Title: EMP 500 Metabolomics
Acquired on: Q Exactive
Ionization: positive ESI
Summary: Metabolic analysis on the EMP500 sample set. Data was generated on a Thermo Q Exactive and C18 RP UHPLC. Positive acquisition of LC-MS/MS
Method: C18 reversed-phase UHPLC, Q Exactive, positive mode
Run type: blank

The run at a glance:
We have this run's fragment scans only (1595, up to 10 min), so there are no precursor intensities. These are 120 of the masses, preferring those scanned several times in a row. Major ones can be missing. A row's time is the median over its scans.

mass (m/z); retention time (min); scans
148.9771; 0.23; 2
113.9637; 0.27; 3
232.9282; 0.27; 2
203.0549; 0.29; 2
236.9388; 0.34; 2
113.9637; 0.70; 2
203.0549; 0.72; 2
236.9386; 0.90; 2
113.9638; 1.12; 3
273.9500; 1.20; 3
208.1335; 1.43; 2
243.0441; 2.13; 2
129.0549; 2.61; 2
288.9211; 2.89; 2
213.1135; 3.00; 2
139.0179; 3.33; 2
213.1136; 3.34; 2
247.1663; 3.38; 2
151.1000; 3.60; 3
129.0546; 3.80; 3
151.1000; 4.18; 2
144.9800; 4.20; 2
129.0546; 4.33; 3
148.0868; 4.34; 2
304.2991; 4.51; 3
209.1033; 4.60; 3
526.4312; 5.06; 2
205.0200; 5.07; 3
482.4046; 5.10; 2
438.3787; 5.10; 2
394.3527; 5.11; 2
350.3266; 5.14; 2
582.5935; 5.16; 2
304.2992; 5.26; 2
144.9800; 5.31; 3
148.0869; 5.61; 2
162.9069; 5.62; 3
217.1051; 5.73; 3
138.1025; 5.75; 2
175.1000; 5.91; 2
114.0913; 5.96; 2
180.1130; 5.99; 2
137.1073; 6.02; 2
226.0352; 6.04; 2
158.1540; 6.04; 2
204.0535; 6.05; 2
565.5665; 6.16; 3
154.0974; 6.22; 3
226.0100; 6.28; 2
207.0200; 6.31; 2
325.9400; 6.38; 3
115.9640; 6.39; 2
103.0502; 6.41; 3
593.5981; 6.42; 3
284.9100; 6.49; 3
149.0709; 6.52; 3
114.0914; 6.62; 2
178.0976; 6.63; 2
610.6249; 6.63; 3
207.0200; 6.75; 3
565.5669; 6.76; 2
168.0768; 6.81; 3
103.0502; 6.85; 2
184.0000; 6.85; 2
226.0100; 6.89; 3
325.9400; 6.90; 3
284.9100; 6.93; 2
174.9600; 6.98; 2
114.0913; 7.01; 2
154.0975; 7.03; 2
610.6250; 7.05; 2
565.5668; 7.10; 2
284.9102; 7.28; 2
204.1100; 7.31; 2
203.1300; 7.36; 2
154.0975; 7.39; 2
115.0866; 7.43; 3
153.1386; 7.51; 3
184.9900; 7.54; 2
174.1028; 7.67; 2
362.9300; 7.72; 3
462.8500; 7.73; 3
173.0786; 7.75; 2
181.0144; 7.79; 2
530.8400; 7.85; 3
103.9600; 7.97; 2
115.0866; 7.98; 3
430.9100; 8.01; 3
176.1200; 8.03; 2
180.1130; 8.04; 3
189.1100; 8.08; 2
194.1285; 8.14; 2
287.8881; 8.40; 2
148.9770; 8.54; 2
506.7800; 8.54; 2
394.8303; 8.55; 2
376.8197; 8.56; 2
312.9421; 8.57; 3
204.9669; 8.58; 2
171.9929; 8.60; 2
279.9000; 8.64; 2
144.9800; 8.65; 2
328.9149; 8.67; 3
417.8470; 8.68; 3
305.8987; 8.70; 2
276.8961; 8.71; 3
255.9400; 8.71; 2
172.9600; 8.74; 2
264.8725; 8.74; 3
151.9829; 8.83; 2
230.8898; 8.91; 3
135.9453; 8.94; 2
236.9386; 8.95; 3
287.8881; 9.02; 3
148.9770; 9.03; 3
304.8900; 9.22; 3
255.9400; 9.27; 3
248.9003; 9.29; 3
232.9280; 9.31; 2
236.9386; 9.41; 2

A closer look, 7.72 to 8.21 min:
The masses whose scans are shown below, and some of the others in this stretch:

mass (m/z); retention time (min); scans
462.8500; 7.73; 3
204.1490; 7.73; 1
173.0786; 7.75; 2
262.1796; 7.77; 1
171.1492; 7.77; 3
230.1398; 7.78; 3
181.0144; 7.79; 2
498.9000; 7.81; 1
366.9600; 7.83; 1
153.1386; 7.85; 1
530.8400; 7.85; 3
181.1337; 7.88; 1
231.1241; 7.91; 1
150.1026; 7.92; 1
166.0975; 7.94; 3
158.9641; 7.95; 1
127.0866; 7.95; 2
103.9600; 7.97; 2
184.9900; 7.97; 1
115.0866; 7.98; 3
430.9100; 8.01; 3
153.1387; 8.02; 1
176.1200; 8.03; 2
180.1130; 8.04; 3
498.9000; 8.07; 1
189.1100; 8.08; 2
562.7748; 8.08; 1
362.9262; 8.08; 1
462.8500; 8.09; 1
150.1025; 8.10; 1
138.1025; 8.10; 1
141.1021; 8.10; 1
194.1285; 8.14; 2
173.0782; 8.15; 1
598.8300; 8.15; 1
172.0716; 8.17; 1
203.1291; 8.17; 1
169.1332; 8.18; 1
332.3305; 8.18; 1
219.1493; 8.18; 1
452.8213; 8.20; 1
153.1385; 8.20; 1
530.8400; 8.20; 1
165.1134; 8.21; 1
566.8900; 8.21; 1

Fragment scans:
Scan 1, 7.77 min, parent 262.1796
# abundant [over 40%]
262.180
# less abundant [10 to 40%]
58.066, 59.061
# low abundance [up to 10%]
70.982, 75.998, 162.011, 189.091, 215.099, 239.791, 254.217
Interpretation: Composition C16H24NO2+; not identified further. A better scan would help confirm this.

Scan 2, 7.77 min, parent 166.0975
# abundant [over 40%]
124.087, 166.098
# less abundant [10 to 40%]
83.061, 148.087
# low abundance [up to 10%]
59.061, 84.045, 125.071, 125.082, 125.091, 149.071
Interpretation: C8H12N3O+; most likely C8H11N3O as [M+H]+. No structure assigned. (p = 0.89).
Assigned peaks:
166.098 = C8H12N3O+ (precursor)
148.087 = C8H10N3+ loss of H2O
125.071 = C6H9N2O+ loss of C2H3N
124.087 = C6H10N3+ loss of C2H2O
83.061 = C4H7N2+ loss of C4H5NO
Candidates for C8H11N3O [M+H]+, with the chance of each:
9% N-(2,5-dimethylpyrimidin-4-yl)acetamide, CC(=O)Nc1nc(C)ncc1C (in silico)
4% CC(=O)Nc1cnc(C)nc1C (in silico)
4% CC(=O)Nc1nc(C)cnc1C (in silico)
83% not listed

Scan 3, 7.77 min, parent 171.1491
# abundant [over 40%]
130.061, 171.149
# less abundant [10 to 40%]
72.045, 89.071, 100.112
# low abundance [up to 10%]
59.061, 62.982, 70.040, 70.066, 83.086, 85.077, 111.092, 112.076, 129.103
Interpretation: C9H19N2O+; most likely C9H18N2O as [M+H]+. No structure assigned.

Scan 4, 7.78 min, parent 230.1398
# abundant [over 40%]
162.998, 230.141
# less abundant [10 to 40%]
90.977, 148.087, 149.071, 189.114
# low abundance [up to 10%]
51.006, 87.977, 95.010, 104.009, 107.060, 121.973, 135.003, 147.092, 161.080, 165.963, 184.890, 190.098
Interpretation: Best ion formula, uncertain: C12H16N5+. A better scan would help confirm this.

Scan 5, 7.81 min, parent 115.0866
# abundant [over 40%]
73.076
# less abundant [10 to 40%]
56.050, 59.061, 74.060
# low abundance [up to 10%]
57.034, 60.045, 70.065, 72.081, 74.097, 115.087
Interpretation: C5H11N2O+; most likely C5H10N2O as [M+H]+. No structure assigned. (p = 0.90).
Assigned peaks:
115.087 = C5H11N2O+ (precursor)
74.060 = C3H8NO+ loss of C2H3N
73.076 = C3H9N2+ loss of C2H2O
60.045 = C2H6NO+ loss of C3H5N
59.061 = C2H7N2+ loss of C3H4O
56.050 = C3H6N+ loss of C2H5NO
Candidates for C5H10N2O [M+H]+, with the chance of each:
10% N-(1-aminopropylidene)acetamide, CCC(N)=NC(C)=O
5% N-ethanimidoyl-N-methylacetamide, CC(=N)N(C)C(C)=O
85% not listed

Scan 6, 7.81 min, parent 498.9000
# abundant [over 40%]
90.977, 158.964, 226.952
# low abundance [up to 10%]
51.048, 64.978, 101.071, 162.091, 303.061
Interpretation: Reads as salt cluster ion. (p = 0.96)

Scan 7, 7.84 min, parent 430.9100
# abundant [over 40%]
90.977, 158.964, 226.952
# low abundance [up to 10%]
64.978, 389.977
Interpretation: Reads as salt cluster ion. (p = 0.80)

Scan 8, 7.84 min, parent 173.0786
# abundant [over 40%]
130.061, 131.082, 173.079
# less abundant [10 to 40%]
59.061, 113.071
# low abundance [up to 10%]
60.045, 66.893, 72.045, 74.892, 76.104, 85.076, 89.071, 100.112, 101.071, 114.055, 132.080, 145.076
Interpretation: Small ions: 131.082 C5H11N2O2+, 113.071 C5H9N2O+. Formula: undetermined. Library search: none.

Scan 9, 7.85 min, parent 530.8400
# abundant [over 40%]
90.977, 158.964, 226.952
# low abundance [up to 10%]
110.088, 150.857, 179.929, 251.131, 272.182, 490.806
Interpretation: Likely salt cluster ion: C5H9O12Cl2Na7K+. (p = 0.85)

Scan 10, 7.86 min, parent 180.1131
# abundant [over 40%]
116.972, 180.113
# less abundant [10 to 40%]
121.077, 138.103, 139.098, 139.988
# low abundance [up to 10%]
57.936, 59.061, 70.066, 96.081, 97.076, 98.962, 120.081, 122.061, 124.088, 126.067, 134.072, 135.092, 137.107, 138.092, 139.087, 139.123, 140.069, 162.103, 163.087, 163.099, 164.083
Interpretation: C9H14N3O+; most likely C9H13N3O as [M+H]+. No structure assigned.

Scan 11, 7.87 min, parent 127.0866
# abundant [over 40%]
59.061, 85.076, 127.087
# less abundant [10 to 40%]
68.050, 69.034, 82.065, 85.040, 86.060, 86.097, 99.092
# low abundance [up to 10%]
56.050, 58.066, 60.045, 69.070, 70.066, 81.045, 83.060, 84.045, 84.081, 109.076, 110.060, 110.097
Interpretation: C6H11N2O+; most likely C6H10N2O as [M+H]+. No structure assigned. (p = 0.92).
Assigned peaks:
127.087 = C6H11N2O+ (precursor)
110.060 = C6H8NO+ loss of NH3
109.076 = C6H9N2+ loss of H2O
99.092 = C5H11N2+ loss of CO
86.060 = C4H8NO+ loss of C2H3N
85.076 = C4H9N2+ loss of C2H2O
85.040 = C3H5N2O+ loss of C3H6
84.081 = C5H10N+ loss of HNCO
84.045 = C4H6NO+ loss of C2H5N
82.065 = C5H8N+ loss of CH3NO
81.045 = C4H5N2+ loss of C2H6O
70.066 = C4H8N+ loss of C2H3NO
69.070 = C5H9+ loss of CH2N2O
69.034 = C4H5O+ loss of C2H6N2
68.050 = C4H6N+ loss of C2H5NO
60.045 = C2H6NO+ loss of C4H5N
59.061 = C2H7N2+ loss of C4H4O
58.066 = C3H8N+ loss of C3H3NO
Candidates for C6H10N2O [M+H]+, with the chance of each:
45% 2,4-dimethyl-4,5-dihydro-1H-pyrimidin-6-one, CC1=NC(C)CC(=O)N1
6% 2-methyl-1,4,5,6-tetrahydro-1,3-diazepin-7-one, CC1=NCCCC(=O)N1
49% not listed

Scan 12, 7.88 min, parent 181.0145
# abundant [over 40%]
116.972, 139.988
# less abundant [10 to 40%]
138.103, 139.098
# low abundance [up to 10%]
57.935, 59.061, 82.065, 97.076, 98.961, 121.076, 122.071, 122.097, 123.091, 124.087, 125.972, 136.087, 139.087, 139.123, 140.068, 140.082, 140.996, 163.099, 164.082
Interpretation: Likely nickel adduct ion: NiC6H9N3+. (p = 0.54)

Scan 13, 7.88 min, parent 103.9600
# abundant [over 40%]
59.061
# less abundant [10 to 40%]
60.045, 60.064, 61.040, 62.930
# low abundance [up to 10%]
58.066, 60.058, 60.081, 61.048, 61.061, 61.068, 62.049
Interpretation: Formula: undetermined. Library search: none.

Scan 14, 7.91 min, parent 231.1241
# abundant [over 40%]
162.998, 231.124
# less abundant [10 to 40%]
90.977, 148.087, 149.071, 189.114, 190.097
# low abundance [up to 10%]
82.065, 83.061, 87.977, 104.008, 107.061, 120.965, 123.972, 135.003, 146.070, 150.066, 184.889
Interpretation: Composition C12H15N4O+; not identified further. A better scan would help confirm this.

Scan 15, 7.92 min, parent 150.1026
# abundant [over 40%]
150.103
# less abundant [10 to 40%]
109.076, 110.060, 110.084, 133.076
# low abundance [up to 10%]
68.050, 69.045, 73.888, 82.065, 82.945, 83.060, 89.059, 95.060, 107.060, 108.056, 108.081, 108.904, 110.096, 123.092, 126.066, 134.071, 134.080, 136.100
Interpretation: Composition C8H12N3+; not identified further. (p = 1.00).
Assigned peaks:
150.103 = C8H12N3+ (precursor)
134.071 = C7H8N3+ loss of CH4
133.076 = C8H9N2+ loss of NH3
123.092 = C7H11N2+ loss of HCN
110.096 = C7H12N+ loss of CN2
109.076 = C6H9N2+ loss of C2H3N
108.081 = C7H10N+ loss of CH2N2
83.060 = C4H7N2+ loss of C4H5N
82.065 = C5H8N+ loss of C3H4N2
69.045 = C3H5N2+ loss of C5H7N
68.050 = C4H6N+ loss of C4H6N2

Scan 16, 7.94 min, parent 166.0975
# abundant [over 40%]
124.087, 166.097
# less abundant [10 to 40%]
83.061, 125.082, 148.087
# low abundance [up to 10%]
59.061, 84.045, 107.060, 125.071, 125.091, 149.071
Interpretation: C8H12N3O+; most likely C8H11N3O as [M+H]+. No structure assigned. (p = 0.89).
Assigned peaks:
166.097 = C8H12N3O+ (precursor)
148.087 = C8H10N3+ loss of H2O
125.071 = C6H9N2O+ loss of C2H3N
124.087 = C6H10N3+ loss of C2H2O
84.045 = C4H6NO+ loss of C4H6N2
83.061 = C4H7N2+ loss of C4H5NO
Candidates for C8H11N3O [M+H]+, with the chance of each:
9% N-(2,5-dimethylpyrimidin-4-yl)acetamide, CC(=O)Nc1nc(C)ncc1C (in silico)
4% CC(=O)Nc1cnc(C)nc1C (in silico)
4% CC(=O)Nc1nc(C)cnc1C (in silico)
83% not listed

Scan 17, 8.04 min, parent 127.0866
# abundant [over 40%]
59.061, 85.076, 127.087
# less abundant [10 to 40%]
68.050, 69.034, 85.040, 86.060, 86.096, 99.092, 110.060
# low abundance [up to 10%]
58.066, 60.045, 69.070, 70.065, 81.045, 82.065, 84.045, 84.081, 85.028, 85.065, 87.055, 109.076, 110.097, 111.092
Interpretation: C6H11N2O+; most likely C6H10N2O as [M+H]+. No structure assigned. (p = 0.91).
Assigned peaks:
127.087 = C6H11N2O+ (precursor)
110.060 = C6H8NO+ loss of NH3
99.092 = C5H11N2+ loss of CO
86.060 = C4H8NO+ loss of C2H3N
85.076 = C4H9N2+ loss of C2H2O
85.065 = C5H9O+ loss of CH2N2
85.040 = C3H5N2O+ loss of C3H6
84.081 = C5H10N+ loss of HNCO
84.045 = C4H6NO+ loss of C2H5N
82.065 = C5H8N+ loss of CH3NO
70.065 = C4H8N+ loss of C2H3NO
69.070 = C5H9+ loss of CH2N2O
69.034 = C4H5O+ loss of C2H6N2
68.050 = C4H6N+ loss of C2H5NO
60.045 = C2H6NO+ loss of C4H5N
59.061 = C2H7N2+ loss of C4H4O
58.066 = C3H8N+ loss of C3H3NO
Candidates for C6H10N2O [M+H]+, with the chance of each:
45% 2,4-dimethyl-4,5-dihydro-1H-pyrimidin-6-one, CC1=NC(C)CC(=O)N1
6% 2-methyl-1,4,5,6-tetrahydro-1,3-diazepin-7-one, CC1=NCCCC(=O)N1
49% not listed

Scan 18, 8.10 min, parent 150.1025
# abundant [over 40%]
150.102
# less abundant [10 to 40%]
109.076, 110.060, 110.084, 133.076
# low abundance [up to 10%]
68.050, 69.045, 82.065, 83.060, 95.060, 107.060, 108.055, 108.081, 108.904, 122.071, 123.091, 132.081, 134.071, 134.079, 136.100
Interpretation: Composition C8H12N3+; not identified further. (p = 1.00).
Assigned peaks:
150.102 = C8H12N3+ (precursor)
134.071 = C7H8N3+ loss of CH4
133.076 = C8H9N2+ loss of NH3
123.091 = C7H11N2+ loss of HCN
109.076 = C6H9N2+ loss of C2H3N
108.055 = C5H6N3+ loss of C3H6
95.060 = C5H7N2+ loss of C3H5N
83.060 = C4H7N2+ loss of C4H5N
82.065 = C5H8N+ loss of C3H4N2
69.045 = C3H5N2+ loss of C5H7N
68.050 = C4H6N+ loss of C4H6N2

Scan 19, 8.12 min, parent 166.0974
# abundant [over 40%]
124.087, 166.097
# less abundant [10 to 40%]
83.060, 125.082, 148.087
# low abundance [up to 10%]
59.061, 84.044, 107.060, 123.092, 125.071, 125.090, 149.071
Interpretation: C8H12N3O+; most likely C8H11N3O as [M+H]+. No structure assigned. (p = 0.89).
Assigned peaks:
166.097 = C8H12N3O+ (precursor)
148.087 = C8H10N3+ loss of H2O
125.071 = C6H9N2O+ loss of C2H3N
124.087 = C6H10N3+ loss of C2H2O
84.044 = C4H6NO+ loss of C4H6N2
83.060 = C4H7N2+ loss of C4H5NO
Candidates for C8H11N3O [M+H]+, with the chance of each:
9% N-(2,5-dimethylpyrimidin-4-yl)acetamide, CC(=O)Nc1nc(C)ncc1C (in silico)
4% CC(=O)Nc1cnc(C)nc1C (in silico)
4% CC(=O)Nc1nc(C)cnc1C (in silico)
83% not listed

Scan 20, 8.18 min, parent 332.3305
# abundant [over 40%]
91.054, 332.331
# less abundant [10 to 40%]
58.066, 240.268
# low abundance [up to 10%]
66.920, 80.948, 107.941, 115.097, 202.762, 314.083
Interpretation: [M]+ of C23H42N: Benzyl-dimethyl-tetradecylammonium, CCCCCCCCCCCCCC[N+](C)(C)Cc1ccccc1, or an isomer much like it. (p = 0.94). Likely class: Benzene and substituted derivatives.
Assigned peaks:
332.331 = C23H42N+ (precursor)
240.268 = C16H34N+ loss of C7H8
91.054 = C7H7+
58.066 = C3H8N+
Candidates for C23H42N [M]+, with the chance of each:
47% Benzyl-dimethyl-tetradecylammonium, CCCCCCCCCCCCCC[N+](C)(C)Cc1ccccc1
53% not listed

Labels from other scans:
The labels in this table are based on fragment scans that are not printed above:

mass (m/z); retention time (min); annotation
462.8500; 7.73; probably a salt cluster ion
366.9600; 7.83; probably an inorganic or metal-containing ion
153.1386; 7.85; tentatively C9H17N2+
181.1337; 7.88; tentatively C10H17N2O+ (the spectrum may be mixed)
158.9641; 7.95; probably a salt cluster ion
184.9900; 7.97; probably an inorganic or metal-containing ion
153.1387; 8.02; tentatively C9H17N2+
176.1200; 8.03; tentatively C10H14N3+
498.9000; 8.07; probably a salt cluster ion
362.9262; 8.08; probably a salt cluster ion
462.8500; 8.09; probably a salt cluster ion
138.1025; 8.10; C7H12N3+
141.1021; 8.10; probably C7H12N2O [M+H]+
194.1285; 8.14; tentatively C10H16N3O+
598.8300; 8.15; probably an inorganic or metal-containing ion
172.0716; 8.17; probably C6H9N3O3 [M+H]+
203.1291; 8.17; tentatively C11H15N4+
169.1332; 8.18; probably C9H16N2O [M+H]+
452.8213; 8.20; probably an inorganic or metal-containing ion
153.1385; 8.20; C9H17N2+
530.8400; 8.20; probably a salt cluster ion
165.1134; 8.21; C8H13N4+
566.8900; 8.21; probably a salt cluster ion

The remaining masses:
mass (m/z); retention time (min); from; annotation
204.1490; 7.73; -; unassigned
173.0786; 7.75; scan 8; unassigned
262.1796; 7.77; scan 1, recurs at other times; probably C16H24NO2+ (perhaps background, or a peak's tail)
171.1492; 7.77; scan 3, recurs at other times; probably C9H18N2O [M+H]+ (perhaps background, or a peak's tail)
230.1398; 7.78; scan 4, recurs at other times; tentatively C12H16N5+ (perhaps background, or a peak's tail)
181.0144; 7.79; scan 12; probably a nickel adduct ion
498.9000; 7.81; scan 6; probably a salt cluster ion
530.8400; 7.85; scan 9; probably a salt cluster ion
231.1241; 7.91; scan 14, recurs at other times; probably C12H15N4O+ (perhaps background, or a peak's tail)
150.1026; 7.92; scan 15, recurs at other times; C8H12N3+ (perhaps background, or a peak's tail)
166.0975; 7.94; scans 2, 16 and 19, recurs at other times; probably C8H11N3O [M+H]+ (perhaps background, or a peak's tail)
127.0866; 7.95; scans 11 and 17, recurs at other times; probably C6H10N2O [M+H]+ (perhaps background, or a peak's tail)
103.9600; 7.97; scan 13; unassigned
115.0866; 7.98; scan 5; probably C5H10N2O [M+H]+
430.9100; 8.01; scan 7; probably a salt cluster ion
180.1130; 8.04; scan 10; probably C9H13N3O [M+H]+
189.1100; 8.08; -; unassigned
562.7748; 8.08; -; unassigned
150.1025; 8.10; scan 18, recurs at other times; C8H12N3+ (perhaps background, or a peak's tail)
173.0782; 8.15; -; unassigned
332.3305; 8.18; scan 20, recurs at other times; Benzyl-dimethyl-tetradecylammonium or an isomer, C23H42N [M]+, usually a lab contaminant (perhaps background, or a peak's tail)
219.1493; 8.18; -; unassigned